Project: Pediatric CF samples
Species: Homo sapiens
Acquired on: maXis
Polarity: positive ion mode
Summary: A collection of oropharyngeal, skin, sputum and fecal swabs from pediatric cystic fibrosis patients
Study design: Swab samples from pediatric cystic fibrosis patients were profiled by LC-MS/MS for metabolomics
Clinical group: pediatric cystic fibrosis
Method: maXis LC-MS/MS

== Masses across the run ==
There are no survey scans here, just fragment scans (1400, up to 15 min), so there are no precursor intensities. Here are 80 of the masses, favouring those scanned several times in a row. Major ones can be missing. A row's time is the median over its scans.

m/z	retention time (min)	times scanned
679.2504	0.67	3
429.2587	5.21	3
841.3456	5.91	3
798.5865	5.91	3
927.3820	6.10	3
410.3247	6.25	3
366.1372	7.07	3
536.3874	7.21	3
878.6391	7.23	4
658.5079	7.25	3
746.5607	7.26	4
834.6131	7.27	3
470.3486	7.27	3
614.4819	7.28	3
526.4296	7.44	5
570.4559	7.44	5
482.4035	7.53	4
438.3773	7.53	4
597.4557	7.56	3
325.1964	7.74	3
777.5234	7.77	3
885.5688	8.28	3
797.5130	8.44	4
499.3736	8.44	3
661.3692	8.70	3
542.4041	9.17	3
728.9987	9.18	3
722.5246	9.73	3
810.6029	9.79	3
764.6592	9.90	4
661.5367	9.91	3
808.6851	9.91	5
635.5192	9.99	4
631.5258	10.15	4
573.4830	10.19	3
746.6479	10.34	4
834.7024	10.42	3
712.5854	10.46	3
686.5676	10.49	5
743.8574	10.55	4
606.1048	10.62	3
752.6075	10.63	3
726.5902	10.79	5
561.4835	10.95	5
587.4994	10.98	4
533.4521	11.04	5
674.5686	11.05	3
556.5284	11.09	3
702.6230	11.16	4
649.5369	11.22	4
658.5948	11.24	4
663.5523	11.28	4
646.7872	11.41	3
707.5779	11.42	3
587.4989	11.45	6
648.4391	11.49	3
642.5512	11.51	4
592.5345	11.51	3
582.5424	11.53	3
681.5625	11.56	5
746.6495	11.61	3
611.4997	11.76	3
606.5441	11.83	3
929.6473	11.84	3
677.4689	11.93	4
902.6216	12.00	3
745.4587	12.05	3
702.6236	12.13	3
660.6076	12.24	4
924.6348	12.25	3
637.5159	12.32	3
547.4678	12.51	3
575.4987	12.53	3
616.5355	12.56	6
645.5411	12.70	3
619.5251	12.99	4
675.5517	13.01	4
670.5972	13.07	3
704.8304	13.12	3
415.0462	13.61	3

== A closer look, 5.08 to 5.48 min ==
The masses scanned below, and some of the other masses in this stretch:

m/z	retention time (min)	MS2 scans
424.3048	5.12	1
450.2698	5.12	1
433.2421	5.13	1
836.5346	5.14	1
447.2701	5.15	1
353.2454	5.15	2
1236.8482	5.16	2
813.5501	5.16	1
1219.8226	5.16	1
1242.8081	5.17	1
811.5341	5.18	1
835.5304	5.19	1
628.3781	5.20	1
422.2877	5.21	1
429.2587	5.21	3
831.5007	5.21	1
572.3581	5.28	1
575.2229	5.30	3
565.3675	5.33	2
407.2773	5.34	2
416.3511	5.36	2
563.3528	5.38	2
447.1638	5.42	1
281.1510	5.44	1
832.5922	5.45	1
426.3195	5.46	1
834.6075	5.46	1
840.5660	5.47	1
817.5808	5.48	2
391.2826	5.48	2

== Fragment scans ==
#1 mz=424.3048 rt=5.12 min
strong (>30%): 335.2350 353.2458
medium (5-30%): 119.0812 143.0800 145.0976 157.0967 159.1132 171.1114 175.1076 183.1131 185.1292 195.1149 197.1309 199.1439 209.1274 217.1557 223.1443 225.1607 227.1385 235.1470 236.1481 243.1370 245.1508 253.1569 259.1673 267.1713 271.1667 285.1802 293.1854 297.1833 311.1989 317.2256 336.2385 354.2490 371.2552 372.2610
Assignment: [M+NH4]+ of C24H38O5; best candidate, uncertain: 7-Ketodeoxycholic acid, CC(CCC(=O)O)C1CCC2C3C(=O)CC4CC(O)CCC4(C)C3CC(O)C12C. Some main peaks are unassigned, so the spectrum may be mixed.

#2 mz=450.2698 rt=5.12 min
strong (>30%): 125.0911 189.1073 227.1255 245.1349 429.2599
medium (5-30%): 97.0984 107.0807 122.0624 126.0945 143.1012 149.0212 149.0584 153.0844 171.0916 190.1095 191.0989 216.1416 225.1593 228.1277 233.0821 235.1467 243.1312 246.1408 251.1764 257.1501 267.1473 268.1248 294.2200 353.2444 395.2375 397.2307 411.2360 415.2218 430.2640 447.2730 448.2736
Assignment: Best ion formula, uncertain: C21H40NO9+. This scan alone may not settle the call. Some main peaks are unassigned, so the spectrum may be mixed.

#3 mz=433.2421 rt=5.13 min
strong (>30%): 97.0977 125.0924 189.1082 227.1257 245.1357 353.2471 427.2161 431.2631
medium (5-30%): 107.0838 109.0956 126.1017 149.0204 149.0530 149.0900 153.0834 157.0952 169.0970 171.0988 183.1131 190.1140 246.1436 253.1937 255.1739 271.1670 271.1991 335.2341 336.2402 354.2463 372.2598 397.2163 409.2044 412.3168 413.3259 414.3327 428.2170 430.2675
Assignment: Best ion formula, uncertain: C21H37O9+. This scan alone may not settle the call. Some main peaks are unassigned, so the spectrum may be mixed.

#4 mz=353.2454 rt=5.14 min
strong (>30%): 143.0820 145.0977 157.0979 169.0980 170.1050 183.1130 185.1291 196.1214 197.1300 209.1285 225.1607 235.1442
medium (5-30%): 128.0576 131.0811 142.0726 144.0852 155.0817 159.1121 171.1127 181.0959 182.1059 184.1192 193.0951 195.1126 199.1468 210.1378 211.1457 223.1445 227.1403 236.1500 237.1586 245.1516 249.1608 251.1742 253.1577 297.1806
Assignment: Composition C24H33O2+; not identified further. Possibly formed in the source. Some main peaks are unassigned, so the spectrum may be mixed.

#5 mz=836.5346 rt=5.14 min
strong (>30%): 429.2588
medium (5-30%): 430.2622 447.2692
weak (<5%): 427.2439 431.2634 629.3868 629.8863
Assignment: Composition C48H76NaO10+; not identified further. The selected precursor is its M+1 isotope peak. (p = 0.94)

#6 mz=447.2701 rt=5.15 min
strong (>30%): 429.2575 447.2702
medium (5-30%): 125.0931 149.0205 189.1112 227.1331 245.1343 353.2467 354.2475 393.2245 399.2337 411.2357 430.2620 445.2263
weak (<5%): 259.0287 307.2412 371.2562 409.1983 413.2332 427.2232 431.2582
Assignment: Likely formula C24H40O6 ([M+Na]+, ion C24H40NaO6+).

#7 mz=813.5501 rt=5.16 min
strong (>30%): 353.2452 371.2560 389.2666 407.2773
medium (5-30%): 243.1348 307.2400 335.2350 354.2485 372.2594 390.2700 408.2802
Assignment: Appears at about the same time as scan 1, and together they fit one molecule, C24H38O5, as [M+NH4]+ there and [2M+H]+ here. That would make the ion C48H77O10+.
Fragment ions: 307.2400 = C23H31+ | 335.2350 = C24H31O+ | 353.2452 = C24H33O2+ | 371.2560 = C24H35O3+ | 389.2666 = C24H37O4+ | 407.2773 = C24H39O5+

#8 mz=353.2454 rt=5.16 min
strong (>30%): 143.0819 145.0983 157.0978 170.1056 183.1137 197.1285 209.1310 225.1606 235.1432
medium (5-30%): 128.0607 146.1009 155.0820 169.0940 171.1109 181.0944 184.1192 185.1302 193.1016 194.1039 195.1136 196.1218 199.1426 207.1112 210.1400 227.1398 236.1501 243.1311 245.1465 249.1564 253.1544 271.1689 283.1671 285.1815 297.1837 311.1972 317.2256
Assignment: Best ion formula, uncertain: C24H33O2+. This scan alone may not settle the call. Some main peaks are unassigned, so the spectrum may be mixed.

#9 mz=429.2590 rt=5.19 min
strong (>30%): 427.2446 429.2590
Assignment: Best ion formula, uncertain: C24H38NaO5+.

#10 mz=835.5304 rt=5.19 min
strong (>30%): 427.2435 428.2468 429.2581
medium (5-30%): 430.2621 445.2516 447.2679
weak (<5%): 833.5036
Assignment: Comes out with scan 1, and together they fit one molecule, C24H38O5, as [M+NH4]+ there and [2M+Na]+ here. That would make the ion C48H76NaO10+.
Fragment ions: 427.2435 = C24H36NaO5+ | 445.2516 = C33H33O+ | 447.2679 = C33H35O+

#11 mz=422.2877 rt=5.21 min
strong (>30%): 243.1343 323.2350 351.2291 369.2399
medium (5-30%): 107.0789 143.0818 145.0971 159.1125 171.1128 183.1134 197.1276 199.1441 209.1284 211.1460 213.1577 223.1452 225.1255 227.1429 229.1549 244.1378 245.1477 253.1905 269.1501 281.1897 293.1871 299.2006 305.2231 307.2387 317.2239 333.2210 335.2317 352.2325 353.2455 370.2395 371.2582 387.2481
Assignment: Composition C24H40NO5+; not identified further. This scan alone may not settle the call. Some main peaks are unassigned, so the spectrum may be mixed.

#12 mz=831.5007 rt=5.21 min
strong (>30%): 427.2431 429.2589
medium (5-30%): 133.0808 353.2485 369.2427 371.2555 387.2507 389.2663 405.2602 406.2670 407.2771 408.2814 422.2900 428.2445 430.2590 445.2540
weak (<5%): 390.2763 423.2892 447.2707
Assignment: Composition C48H72NaO10+; not identified further. (p = 0.91). Likely class: Steroids and steroid derivatives.
Fragment ions: 369.2427 = C24H33O3+ | 405.2602 = C22H38NaO5+ | 423.2892 = C28H39O3+ | 427.2431 = C24H36NaO5+ | 429.2589 = C24H38NaO5+ | 445.2540 = C24H38NaO6+

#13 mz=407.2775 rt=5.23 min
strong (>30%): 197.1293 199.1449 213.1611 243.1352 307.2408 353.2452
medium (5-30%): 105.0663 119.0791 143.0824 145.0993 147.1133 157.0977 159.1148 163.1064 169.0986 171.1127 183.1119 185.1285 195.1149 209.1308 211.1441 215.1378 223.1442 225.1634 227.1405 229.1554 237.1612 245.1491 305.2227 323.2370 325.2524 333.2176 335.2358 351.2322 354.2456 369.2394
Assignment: Composition C24H39O5+; not identified further. This scan alone may not settle the call. Some main peaks are unassigned, so the spectrum may be mixed.

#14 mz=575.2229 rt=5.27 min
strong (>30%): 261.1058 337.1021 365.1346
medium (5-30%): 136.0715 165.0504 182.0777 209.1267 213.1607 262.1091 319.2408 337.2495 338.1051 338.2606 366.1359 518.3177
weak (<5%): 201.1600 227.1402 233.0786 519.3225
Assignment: Likely formula C31H36O9 ([M+Na]+, ion C31H36NaO9+). (p = 0.74).
Fragment ions: 227.1402 = C14H20NaO+ | 233.0786 = C11H14NaO4+ | 319.2408 = C24H31+ | 365.1346 = C20H22NaO5+

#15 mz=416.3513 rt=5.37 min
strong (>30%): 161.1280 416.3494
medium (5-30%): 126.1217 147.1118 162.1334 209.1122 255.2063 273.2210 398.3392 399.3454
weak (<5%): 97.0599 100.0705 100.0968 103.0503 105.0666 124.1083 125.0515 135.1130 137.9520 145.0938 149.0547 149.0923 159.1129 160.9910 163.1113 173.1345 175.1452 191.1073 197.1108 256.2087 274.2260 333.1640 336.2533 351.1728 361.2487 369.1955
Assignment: Composition C27H46NO2+; not identified further. This scan alone may not settle the call.

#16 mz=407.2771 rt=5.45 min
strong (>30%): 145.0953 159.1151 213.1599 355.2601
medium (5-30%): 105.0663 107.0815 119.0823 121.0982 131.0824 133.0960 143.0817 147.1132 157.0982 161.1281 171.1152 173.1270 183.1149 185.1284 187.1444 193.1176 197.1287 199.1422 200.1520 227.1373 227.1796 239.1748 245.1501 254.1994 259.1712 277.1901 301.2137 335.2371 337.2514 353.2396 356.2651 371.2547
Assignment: Low-mass fragments fit 161.1281 C7H17N2O2+, 133.0960 C5H13N2O2+, 107.0815 C3H11N2O2+. No formula scored well. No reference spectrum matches.

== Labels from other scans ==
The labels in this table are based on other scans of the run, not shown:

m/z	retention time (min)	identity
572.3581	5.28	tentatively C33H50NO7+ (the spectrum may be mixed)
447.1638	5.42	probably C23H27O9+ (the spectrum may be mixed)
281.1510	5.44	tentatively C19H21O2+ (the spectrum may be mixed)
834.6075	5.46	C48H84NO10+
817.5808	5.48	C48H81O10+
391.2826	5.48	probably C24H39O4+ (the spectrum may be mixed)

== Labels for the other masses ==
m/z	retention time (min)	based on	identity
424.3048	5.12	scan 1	tentatively 7-Ketodeoxycholic acid, C24H38O5 [M+NH4]+ (the spectrum may be mixed)
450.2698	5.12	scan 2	tentatively C21H40NO9+ (the spectrum may be mixed)
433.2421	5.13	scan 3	tentatively C21H37O9+ (the spectrum may be mixed)
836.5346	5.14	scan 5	perhaps an isotope peak of C48H76NaO10+
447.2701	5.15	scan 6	probably C24H40O6 [M+Na]+
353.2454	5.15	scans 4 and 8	probably C24H33O2+ (the spectrum may be mixed)
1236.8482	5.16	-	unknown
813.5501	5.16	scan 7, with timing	probably [2M+H]+ of the molecule that gives 424.3048 (tentatively 7-Ketodeoxycholic acid)
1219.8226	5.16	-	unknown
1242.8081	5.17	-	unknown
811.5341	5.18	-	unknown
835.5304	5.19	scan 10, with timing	probably [2M+Na]+ of the molecule that gives 424.3048 (tentatively 7-Ketodeoxycholic acid)
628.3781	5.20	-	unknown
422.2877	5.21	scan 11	probably C24H40NO5+ (the spectrum may be mixed)
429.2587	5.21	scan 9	tentatively C24H38NaO5+
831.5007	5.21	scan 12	C48H72NaO10+
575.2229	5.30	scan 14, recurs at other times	probably C31H36O9 [M+Na]+ (perhaps background, or a peak's tail)
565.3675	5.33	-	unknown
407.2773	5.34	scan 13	probably C24H39O5+ (the spectrum may be mixed)
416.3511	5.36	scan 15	probably C27H46NO2+
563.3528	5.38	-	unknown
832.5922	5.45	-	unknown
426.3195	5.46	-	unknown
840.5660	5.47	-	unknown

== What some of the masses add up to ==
- At 5.12 min, 3 masses probably come from one molecule, tentatively 7-Ketodeoxycholic acid (C24H38O5): 424.3048 [M+NH4]+, 813.5501 [2M+H]+ and 835.5304 [2M+Na]+.